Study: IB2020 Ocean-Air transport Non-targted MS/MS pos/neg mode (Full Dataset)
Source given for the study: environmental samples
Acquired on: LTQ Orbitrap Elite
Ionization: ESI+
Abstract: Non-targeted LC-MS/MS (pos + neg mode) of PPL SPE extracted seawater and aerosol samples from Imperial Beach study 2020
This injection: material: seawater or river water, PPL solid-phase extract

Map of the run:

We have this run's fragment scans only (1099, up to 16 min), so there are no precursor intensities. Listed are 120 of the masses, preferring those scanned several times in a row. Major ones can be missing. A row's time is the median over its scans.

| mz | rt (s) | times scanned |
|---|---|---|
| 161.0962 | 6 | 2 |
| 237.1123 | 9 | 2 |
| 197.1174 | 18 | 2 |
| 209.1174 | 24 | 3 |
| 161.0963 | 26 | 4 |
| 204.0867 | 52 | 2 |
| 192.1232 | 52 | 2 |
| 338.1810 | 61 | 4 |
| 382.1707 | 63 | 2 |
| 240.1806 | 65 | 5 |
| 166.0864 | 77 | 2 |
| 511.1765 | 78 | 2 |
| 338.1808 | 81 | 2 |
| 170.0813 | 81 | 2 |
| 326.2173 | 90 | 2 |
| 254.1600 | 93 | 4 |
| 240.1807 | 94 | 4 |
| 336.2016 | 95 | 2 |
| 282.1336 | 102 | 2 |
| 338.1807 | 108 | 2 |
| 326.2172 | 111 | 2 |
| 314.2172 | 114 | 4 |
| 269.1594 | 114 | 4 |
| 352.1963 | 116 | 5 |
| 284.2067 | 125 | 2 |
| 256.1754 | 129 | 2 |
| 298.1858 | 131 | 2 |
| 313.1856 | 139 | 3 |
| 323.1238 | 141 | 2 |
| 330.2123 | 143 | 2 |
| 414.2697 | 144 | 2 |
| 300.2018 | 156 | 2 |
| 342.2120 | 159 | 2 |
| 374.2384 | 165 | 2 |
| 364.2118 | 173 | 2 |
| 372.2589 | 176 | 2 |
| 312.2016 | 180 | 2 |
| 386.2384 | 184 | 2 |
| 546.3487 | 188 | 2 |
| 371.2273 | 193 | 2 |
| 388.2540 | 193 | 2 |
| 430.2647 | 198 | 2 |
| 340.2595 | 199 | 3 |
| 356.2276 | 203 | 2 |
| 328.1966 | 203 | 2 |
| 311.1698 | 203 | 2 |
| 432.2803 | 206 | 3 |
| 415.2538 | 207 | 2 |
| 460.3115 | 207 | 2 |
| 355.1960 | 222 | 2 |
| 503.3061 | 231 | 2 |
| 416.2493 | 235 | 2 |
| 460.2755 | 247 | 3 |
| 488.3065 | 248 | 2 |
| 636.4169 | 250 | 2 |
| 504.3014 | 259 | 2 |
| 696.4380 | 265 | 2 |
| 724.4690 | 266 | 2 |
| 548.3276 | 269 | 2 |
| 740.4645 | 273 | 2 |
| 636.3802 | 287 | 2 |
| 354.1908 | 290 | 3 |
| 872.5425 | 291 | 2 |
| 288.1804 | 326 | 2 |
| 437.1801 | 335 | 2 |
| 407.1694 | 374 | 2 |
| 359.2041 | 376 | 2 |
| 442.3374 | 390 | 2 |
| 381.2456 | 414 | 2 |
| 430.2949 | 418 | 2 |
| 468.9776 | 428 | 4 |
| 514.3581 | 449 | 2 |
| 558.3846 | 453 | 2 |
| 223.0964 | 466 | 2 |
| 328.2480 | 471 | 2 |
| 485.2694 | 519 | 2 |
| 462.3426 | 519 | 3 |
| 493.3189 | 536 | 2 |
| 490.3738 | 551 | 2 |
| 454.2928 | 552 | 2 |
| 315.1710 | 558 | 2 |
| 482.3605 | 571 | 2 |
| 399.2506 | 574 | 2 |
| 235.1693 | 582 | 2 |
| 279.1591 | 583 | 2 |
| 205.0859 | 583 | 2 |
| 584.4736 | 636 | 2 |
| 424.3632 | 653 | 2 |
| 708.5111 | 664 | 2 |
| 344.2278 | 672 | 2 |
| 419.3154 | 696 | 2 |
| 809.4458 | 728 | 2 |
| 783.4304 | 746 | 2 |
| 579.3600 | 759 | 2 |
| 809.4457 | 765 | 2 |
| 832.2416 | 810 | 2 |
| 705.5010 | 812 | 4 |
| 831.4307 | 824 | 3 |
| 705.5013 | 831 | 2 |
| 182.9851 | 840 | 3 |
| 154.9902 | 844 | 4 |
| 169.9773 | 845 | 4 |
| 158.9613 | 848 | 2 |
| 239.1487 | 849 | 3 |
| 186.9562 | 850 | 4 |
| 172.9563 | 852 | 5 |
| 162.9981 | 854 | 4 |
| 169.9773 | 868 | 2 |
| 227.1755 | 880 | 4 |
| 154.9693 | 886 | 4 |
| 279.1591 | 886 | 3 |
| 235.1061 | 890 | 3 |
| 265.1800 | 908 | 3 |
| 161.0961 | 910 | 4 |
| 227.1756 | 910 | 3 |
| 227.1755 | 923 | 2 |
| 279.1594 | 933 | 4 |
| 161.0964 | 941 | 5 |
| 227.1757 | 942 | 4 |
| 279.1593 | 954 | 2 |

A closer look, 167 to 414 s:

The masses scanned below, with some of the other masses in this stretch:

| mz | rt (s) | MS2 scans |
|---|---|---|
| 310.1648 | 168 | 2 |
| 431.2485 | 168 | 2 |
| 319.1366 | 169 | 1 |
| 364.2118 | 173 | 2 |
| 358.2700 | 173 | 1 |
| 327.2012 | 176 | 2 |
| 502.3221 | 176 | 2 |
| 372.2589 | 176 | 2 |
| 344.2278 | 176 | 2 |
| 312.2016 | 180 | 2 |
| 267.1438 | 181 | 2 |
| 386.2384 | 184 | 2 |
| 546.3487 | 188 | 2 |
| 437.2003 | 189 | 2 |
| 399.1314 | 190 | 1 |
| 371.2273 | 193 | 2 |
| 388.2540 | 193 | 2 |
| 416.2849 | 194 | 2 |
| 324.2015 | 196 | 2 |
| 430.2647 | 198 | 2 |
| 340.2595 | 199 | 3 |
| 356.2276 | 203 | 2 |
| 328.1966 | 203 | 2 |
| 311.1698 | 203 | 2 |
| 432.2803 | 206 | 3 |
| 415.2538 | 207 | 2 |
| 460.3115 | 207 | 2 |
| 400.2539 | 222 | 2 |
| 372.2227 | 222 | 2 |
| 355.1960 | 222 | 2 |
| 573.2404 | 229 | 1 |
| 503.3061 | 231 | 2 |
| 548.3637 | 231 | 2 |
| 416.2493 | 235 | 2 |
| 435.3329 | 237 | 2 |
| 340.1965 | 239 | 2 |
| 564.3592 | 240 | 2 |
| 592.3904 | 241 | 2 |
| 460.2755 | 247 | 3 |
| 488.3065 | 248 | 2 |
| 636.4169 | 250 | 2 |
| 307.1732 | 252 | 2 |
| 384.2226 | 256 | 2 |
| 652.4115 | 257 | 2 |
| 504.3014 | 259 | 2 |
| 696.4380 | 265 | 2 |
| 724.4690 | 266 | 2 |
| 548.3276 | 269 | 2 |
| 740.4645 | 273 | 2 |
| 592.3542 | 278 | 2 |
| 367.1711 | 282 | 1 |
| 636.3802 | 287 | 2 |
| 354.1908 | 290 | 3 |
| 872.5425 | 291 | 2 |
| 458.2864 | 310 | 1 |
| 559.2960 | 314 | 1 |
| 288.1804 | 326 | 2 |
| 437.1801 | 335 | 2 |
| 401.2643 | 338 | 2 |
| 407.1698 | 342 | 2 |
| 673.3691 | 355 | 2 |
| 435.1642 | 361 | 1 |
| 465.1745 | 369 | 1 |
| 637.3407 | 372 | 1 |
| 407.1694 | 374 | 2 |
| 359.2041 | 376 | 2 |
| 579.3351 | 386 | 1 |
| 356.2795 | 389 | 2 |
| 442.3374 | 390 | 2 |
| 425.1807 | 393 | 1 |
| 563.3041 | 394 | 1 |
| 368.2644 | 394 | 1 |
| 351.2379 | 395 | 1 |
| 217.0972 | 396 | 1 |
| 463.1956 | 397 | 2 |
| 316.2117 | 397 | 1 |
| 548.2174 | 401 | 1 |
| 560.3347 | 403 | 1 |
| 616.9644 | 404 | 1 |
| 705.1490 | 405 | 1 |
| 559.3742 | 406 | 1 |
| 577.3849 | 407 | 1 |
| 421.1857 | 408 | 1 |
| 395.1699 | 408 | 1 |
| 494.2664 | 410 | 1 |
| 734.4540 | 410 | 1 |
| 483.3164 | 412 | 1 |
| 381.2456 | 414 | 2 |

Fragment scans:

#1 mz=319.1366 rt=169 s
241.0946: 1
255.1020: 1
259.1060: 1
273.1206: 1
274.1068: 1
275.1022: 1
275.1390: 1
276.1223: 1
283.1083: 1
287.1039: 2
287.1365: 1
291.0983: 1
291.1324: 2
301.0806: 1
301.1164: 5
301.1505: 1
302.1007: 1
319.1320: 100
Reads as calcium adduct ion (CaC12H27N2O3S+). (p = 0.61)

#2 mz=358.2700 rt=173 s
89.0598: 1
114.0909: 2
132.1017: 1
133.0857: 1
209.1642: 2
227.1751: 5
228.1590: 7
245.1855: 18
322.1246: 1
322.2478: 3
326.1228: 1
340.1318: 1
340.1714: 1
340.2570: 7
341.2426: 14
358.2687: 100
[M+H]+ of C18H35N3O4, probably 6-[6-(6-aminohexanoylamino)hexanoylamino]hexanoic acid, NCCCCCC(=O)NCCCCCC(=O)NCCCCCC(=O)O. (p = 0.78).
Peaks:
358.2687 precursor
341.2426 C18H33N2O4+
322.2478 C18H32N3O2+
245.1855 C12H25N2O3+ (piece *NCCCCCC(=O)NCCCCCC(=O)O)
228.1590 C12H22NO3+ (piece *CCCCCC(=O)NCCCCCC(=O)O)
227.1751 C12H23N2O2+ (piece *C(=O)CCCCCNC(=O)CCCCCN)
209.1642 C12H21N2O+
132.1017 C6H14NO2+ (piece *NCCCCCC(=O)O)
114.0909 C6H12NO+ (piece *C(=O)CCCCCN)
Candidates for C18H35N3O4 [M+H]+, with the chance of each:
6-[6-(6-aminohexanoylamino)hexanoylamino]hexanoic acid, NCCCCCC(=O)NCCCCCC(=O)NCCCCCC(=O)O: 0.78
not listed: 0.22

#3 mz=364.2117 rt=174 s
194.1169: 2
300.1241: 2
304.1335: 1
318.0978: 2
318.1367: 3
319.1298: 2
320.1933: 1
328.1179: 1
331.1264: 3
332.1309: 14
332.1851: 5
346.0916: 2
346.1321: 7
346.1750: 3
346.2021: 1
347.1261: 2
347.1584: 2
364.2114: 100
Tentative composition C20H30NO5+.

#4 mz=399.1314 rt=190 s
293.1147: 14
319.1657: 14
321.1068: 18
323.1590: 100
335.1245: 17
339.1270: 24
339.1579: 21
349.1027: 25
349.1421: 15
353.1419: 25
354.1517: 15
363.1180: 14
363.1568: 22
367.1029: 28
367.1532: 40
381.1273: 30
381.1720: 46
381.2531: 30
Neutral losses: CH4O to 367.1029.

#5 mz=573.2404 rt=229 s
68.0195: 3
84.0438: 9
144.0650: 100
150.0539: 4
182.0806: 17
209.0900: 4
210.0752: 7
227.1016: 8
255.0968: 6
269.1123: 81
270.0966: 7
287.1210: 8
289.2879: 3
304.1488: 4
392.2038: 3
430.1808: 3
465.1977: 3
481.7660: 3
Low-mass fragments fit 144.0650 C6H10NO3+, 84.0438 C4H6NO+.

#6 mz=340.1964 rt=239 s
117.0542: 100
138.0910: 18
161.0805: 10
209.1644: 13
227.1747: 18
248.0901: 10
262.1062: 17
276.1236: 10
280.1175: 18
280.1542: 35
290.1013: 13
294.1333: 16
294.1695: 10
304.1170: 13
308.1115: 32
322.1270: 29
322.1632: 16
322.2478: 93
Tentative composition C14H30NO8+. This scan alone may not settle the call.

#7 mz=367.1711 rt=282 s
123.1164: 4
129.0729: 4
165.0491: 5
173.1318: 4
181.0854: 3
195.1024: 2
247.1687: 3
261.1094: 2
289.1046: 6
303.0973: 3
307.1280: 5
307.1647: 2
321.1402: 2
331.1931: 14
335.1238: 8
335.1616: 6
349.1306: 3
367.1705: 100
Neutral losses: HCl to 331.1931. Low-mass fragments fit 173.1318 C13H17+, 123.1164 C9H15+.

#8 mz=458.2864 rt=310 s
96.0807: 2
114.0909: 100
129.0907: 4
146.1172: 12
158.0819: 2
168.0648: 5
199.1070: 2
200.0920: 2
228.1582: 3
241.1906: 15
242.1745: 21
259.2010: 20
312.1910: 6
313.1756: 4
Tentative composition C22H40N3O7+. (p = 0.51).
Peaks:
312.1910 C15H26N3O4+
259.2010 C13H27N2O3+
242.1745 C13H24NO3+
241.1906 C13H25N2O2+
168.0648 C8H10NO3+
146.1172 C7H16NO2+
129.0907 C7H13O2+
114.0909 C6H12NO+

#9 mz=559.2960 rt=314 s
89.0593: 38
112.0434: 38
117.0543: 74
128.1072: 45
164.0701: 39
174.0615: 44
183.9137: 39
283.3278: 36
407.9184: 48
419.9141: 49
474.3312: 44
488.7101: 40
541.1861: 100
Tentative composition C24H47O14+. This scan alone may not settle the call.

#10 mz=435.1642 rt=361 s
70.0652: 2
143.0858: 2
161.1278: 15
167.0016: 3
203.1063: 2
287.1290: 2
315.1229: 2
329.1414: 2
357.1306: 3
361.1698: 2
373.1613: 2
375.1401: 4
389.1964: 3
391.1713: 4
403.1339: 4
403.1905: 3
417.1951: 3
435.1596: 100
Low-mass fragments fit 161.1278 C7H17N2O2+, 70.0652 C4H8N+.

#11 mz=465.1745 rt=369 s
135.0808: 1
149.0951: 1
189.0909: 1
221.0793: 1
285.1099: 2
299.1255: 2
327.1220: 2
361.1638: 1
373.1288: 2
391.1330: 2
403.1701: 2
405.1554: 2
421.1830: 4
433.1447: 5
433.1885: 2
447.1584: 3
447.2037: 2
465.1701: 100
Neutral losses: CO2 to 421.1830, C6H12O6 to 285.1099. Low-mass fragments fit 149.0951 C10H13O+.

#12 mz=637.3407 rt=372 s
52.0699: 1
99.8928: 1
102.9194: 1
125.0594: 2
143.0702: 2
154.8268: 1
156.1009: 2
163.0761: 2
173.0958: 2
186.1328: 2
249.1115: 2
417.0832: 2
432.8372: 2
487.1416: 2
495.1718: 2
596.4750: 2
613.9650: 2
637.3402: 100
Ion formula C28H54NaO14+; adduct and structure open. This ion alone may not settle the call.

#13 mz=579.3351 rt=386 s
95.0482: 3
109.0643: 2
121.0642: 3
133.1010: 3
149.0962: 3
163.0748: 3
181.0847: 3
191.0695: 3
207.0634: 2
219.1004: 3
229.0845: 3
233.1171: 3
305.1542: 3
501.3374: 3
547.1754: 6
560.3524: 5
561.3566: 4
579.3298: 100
C26H52NaO12+; most likely C13H26O6 as [2M+Na]+. No structure assigned. This ion alone may not settle the call. (p = 0.79).
Peaks:
579.3298 precursor
501.3374 C25H50NaO8+
233.1171 C14H17O3+
229.0845 C14H13O3+
219.1004 C13H15O3+
207.0634 C11H11O4+
191.0695 C11H11O3+
181.0847 C10H13O3+
163.0748 C10H11O2+
149.0962 C10H13O+
133.1010 C10H13+
121.0642 C8H9O+
109.0643 C7H9O+
95.0482 C6H7O+

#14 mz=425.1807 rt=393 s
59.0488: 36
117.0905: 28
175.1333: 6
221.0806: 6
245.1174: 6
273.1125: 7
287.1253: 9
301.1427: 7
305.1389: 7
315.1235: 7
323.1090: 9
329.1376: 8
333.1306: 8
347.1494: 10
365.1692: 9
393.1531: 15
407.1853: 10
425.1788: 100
Tentative composition C21H29O9+.

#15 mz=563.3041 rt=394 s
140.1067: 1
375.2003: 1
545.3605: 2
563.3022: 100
Ion formula C25H48NaO12+; adduct and structure open. This ion alone may not settle the call.

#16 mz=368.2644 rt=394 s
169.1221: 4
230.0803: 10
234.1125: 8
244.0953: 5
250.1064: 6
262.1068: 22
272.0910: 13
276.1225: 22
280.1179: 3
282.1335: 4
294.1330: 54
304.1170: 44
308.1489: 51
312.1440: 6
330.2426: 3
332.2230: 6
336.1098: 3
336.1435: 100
Tentative composition C17H38NO7+. Some main peaks are unassigned, so the spectrum may be mixed.

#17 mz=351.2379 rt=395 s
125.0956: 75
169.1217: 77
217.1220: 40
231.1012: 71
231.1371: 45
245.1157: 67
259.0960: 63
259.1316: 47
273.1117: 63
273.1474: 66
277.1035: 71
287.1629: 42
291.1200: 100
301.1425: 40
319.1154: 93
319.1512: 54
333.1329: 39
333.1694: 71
Ion formula C17H35O7+; adduct and structure open. This scan alone may not settle the call.

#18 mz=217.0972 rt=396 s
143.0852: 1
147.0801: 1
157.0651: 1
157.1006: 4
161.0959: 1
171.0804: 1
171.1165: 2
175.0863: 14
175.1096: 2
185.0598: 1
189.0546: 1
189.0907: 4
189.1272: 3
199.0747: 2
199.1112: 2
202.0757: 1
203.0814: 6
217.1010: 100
Neutral losses: C2H2O to 175.0863. Low-mass fragments fit 143.0852 C11H11+.

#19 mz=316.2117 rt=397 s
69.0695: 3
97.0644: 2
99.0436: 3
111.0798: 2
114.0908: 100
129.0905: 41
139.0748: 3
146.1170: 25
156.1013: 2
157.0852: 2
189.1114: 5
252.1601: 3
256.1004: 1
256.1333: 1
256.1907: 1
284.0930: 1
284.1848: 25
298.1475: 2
C16H30NO5+; most likely C16H29NO5 as [M+H]+. No structure assigned. (p = 0.98).
Peaks:
284.1848 C15H26NO4+
189.1114 C9H17O4+
146.1170 C7H16NO2+
129.0905 C7H13O2+
114.0908 C6H12NO+
Candidates for C16H29NO5 [M+H]+, with the chance of each:
O=C(O)CCCCCCCCC(=O)NCCCCCC(=O)O (in silico): 0.04
COC(=O)CCCCCCC(=O)NCCCCCC(=O)OC (in silico): 0.03
COC(=O)CCCCCNC(=O)CCCCCCCC(=O)O (in silico): 0.03
not listed: 0.90

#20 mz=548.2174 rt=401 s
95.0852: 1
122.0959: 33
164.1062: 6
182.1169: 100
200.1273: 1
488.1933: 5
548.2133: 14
Ranked ion formulas (unconfirmed): C24H40NO9P2+ 0.65. If right, neutral C24H39NO9P2, [M+H]+. Under C24H40NO9P2+: peaks explained: 488.1933 C22H36NO7P2+, 182.1169 C10H16NO2+, 164.1062 C10H14NO+, 122.0959 C8H12N+.

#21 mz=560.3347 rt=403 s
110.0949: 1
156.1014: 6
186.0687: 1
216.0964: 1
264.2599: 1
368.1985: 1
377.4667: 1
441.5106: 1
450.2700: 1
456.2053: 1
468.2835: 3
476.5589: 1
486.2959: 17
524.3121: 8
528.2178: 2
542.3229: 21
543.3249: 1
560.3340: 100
Neutral losses: H2O to 542.3229, 2 H2O to 524.3121. Low-mass fragments fit 156.1014 C8H14NO2+.

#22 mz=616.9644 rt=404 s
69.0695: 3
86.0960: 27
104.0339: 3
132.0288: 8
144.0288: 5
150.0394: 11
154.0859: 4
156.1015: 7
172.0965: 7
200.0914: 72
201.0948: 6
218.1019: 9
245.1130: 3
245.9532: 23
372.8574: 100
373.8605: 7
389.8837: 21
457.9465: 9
Low-mass fragments fit 172.0965 C8H14NO3+, 156.1015 C8H14NO2+, 144.0288 C5H6NO4+, 86.0960 C5H12N+. Often a marker: 86.0960 (leucine or isoleucine immonium); isomers are possible.

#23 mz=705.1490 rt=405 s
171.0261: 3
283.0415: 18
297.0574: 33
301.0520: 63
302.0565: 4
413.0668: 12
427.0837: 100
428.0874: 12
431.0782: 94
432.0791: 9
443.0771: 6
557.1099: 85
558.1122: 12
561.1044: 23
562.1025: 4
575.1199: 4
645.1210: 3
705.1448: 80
Tentative composition C26H34NaO21+. (p = 0.66).
Peaks:
705.1448 precursor
575.1199 C21H28NaO17+
561.1044 C20H26NaO17+
443.0771 C16H20NaO13+
431.0782 C15H20NaO13+
427.0837 C16H20NaO12+
413.0668 C15H18NaO12+
301.0520 C10H14NaO9+
297.0574 C11H14NaO8+
283.0415 C10H12NaO8+

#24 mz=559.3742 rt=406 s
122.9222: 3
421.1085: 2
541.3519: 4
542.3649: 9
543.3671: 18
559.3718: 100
Tentative composition C32H51N2O6+. This scan alone may not settle the call.

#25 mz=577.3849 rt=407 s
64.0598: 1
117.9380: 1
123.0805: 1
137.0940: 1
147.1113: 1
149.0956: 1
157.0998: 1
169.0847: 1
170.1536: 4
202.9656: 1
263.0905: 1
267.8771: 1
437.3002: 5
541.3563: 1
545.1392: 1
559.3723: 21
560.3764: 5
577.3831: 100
Tentative composition C32H53N2O7+. (p = 0.66).
Peaks:
577.3831 precursor
559.3723 C32H51N2O6+
437.3002 C24H41N2O5+
170.1536 C10H20NO+
169.0847 C9H13O3+

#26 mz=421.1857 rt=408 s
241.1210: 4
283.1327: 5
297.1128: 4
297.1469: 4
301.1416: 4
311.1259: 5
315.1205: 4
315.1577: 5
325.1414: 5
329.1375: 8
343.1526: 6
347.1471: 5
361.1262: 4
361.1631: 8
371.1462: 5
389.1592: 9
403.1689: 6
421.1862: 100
C22H29O8+; most likely C22H28O8 as [M+H]+. No structure assigned. (p = 0.89).
Peaks:
421.1862 precursor
361.1631 C20H25O6+
361.1262 C19H21O7+
347.1471 C19H23O6+
343.1526 C20H23O5+
329.1375 C19H21O5+
325.1414 C20H21O4+
315.1577 C19H23O4+
315.1205 C18H19O5+
311.1259 C19H19O4+
301.1416 C18H21O4+
297.1469 C19H21O3+
283.1327 C18H19O3+
241.1210 C16H17O2+

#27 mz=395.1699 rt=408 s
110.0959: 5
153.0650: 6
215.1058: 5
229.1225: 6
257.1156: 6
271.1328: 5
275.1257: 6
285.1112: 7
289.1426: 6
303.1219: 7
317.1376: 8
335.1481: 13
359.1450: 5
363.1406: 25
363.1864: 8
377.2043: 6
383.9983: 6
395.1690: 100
C20H27O8+; most likely C20H26O8 as [M+H]+. No structure assigned. (p = 0.92).
Peaks:
395.1690 precursor
335.1481 C18H23O6+
317.1376 C18H21O5+
303.1219 C17H19O5+
289.1426 C17H21O4+
285.1112 C17H17O4+
275.1257 C16H19O4+
257.1156 C16H17O3+
215.1058 C14H15O2+
Candidates for C20H26O8 [M+H]+, with the chance of each:
COC(=O)C(C)C1OC(=O)C=C2C1C(O)C1OC(=O)C3(C)CCC(O)C2(C)C13: 0.19
C=C1CC2OC(=O)C(C)C2C(CC(=O)O)(C(=O)OC)C1CCC(C)=CC(=O)O: 0.07
not listed: 0.74

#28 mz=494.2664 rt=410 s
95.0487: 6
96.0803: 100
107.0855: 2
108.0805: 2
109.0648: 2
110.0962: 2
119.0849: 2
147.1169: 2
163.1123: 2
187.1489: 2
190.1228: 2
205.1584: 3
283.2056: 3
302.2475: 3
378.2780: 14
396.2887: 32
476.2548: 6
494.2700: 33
Neutral losses: H3PO4 to 396.2887. Low-mass fragments fit 96.0803 C6H10N+, 95.0487 C6H7O+.

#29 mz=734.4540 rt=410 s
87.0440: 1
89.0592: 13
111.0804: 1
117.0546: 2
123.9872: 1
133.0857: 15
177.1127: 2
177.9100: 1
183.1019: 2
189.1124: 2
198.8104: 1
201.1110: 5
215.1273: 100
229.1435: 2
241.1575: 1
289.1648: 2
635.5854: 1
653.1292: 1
C33H68NO16+; most likely C33H64O16 as [M+NH4]+. No structure assigned. (p = 0.82).
Peaks:
215.1273 C11H19O4+
201.1110 C10H17O4+
133.0857 C6H13O3+
89.0592 C4H9O2+

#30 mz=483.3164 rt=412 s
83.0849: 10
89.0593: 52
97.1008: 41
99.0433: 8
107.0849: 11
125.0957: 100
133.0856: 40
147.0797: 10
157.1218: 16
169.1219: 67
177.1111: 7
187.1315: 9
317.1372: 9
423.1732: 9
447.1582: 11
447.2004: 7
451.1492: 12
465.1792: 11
Ranked ion formulas (unconfirmed): C23H47O10+ 0.84. If right, neutral C23H46O10, [M+H]+. Under C23H47O10+: assigned ions: 187.1315 C10H19O3+, 177.1111 C8H17O4+, 169.1219 C10H17O2+, 157.1218 C9H17O2+, 147.0797 C10H11O+, 133.0856 C6H13O3+, 125.0957 C8H13O+, 107.0849 C8H11+, 99.0433 C5H7O2+, 97.1008 C7H13+, 89.0593 C4H9O2+, 83.0849 C6H11+.

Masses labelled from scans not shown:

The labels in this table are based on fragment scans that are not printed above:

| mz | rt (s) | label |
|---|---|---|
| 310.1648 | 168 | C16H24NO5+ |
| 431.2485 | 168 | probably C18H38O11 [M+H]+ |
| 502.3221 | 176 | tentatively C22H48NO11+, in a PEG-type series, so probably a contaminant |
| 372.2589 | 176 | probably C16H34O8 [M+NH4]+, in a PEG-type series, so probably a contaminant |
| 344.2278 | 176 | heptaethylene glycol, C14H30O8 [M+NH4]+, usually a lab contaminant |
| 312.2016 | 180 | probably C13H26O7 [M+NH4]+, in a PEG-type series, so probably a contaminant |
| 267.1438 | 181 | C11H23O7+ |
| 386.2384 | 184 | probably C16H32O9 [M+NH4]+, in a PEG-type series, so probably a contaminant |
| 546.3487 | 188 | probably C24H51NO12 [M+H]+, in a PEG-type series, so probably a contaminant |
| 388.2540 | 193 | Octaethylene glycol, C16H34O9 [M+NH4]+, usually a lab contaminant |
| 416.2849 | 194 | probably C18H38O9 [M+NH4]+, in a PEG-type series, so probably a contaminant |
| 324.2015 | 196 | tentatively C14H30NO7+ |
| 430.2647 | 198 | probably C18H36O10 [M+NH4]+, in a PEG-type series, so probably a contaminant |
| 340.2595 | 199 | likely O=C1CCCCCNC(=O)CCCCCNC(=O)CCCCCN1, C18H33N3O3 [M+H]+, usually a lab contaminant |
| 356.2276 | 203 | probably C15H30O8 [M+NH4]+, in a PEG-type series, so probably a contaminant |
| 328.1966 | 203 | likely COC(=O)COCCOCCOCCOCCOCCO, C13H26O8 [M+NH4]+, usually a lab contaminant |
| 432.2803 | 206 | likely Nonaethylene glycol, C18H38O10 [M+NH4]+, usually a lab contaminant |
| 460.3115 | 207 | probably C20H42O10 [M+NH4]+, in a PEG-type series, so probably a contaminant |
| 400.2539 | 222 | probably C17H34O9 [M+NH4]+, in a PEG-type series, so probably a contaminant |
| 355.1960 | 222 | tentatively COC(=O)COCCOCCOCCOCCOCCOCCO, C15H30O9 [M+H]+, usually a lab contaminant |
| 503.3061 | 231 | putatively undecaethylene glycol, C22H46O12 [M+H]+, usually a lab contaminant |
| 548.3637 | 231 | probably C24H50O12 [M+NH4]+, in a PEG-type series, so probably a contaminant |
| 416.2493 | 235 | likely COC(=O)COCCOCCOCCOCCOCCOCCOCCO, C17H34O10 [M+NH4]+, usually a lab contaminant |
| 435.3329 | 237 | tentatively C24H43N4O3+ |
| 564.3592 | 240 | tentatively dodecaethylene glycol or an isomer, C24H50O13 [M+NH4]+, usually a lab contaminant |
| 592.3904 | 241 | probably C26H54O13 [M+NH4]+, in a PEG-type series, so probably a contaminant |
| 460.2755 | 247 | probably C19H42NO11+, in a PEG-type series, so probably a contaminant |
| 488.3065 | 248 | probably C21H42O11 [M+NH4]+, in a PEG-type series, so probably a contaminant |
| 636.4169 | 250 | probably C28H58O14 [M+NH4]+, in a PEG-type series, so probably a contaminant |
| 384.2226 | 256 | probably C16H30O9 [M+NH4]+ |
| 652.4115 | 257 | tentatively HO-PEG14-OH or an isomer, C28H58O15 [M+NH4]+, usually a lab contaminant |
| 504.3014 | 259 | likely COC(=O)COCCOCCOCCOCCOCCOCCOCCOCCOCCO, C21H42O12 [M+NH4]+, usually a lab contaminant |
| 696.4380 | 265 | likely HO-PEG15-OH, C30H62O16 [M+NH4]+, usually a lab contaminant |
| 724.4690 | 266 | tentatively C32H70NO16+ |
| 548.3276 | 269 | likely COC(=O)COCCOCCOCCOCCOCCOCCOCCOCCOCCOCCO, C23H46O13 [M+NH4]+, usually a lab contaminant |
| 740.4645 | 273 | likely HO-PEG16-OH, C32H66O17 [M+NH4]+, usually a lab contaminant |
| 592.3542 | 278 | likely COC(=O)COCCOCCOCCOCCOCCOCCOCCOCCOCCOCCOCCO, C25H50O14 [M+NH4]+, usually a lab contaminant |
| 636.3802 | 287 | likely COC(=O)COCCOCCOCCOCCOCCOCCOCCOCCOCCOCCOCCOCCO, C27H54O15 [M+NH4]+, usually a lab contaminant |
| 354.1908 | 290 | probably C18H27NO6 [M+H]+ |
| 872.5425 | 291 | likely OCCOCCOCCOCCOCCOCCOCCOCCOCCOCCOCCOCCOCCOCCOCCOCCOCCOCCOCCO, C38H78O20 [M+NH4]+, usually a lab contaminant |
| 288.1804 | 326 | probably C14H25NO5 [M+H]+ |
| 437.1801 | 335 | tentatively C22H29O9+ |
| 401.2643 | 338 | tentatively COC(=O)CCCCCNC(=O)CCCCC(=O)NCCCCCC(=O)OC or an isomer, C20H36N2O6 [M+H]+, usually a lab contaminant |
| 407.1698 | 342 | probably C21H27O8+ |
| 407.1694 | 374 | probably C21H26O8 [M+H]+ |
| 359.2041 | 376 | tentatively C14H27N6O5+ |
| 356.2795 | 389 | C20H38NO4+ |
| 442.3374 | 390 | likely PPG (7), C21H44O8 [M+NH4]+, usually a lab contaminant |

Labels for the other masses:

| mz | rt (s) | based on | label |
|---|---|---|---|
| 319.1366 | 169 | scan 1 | probably a calcium adduct ion |
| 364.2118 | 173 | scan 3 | tentatively C20H30NO5+ |
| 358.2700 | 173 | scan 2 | likely 6-[6-(6-aminohexanoylamino)hexanoylamino]hexanoic acid, C18H35N3O4 [M+H]+, usually a lab contaminant |
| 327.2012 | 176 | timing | probably [M+H]+ of the molecule that gives 344.2278 (heptaethylene glycol), usually a lab contaminant |
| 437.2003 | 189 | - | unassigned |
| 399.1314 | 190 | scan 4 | unassigned |
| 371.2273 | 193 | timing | probably [M+H]+ of the molecule that gives 388.2540 (Octaethylene glycol), usually a lab contaminant |
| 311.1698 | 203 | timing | probably [M+H]+ of the molecule that gives 328.1966 (likely COC(=O)COCCOCCOCCOCCOCCO), usually a lab contaminant |
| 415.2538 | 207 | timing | probably [M+H]+ of the molecule that gives 432.2803 (likely Nonaethylene glycol), usually a lab contaminant |
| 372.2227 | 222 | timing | probably [M+NH4]+ of the molecule that gives 355.1960 (tentatively COC(=O)COCCOCCOCCOCCOCCOCCO), usually a lab contaminant |
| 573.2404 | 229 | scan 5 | unassigned |
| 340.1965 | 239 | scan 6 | tentatively C14H30NO8+ |
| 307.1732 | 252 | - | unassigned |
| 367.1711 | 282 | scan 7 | unassigned |
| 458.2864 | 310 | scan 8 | tentatively C22H40N3O7+ |
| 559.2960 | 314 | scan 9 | tentatively C24H47O14+ |
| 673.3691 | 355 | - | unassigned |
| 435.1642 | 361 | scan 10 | unassigned |
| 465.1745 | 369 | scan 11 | unassigned |
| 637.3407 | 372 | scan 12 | probably C28H54NaO14+ |
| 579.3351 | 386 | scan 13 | probably C13H26O6 [2M+Na]+ |
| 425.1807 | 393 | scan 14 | tentatively C21H29O9+ |
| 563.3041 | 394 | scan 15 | probably C25H48NaO12+ |
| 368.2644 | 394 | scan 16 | tentatively C17H38NO7+ (the spectrum may be mixed) |
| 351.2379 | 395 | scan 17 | probably C17H35O7+ |
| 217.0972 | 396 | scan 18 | unassigned |
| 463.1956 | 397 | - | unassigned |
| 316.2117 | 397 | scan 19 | probably C16H29NO5 [M+H]+ |
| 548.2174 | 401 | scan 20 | unassigned |
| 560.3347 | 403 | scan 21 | unassigned |
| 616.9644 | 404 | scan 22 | unassigned |
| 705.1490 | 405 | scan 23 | tentatively C26H34NaO21+ |
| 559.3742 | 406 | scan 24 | tentatively C32H51N2O6+ |
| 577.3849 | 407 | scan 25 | tentatively C32H53N2O7+ |
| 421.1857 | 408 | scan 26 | probably C22H28O8 [M+H]+ |
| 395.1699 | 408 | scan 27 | probably C20H26O8 [M+H]+ |
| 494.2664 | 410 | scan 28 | unassigned |
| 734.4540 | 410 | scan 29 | probably C33H64O16 [M+NH4]+ |
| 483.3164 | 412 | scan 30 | unassigned |
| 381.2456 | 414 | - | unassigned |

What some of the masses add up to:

- At 176 s, 2 masses probably come from one molecule, heptaethylene glycol (C14H30O8), usually a lab contaminant: 344.2278 [M+NH4]+ and 327.2012 [M+H]+.
- At 193 s, 2 masses probably come from one molecule, Octaethylene glycol (C16H34O9), usually a lab contaminant: 388.2540 [M+NH4]+ and 371.2273 [M+H]+.
- At 203 s, 2 masses probably come from one molecule, likely COC(=O)COCCOCCOCCOCCOCCO (C13H26O8), usually a lab contaminant: 328.1966 [M+NH4]+ and 311.1698 [M+H]+.
- At 206 s, 2 masses probably come from one molecule, likely Nonaethylene glycol (C18H38O10), usually a lab contaminant: 432.2803 [M+NH4]+ and 415.2538 [M+H]+.
- At 222 s, 2 masses probably come from one molecule, tentatively COC(=O)COCCOCCOCCOCCOCCOCCO (C15H30O9), usually a lab contaminant: 355.1960 [M+H]+ and 372.2227 [M+NH4]+.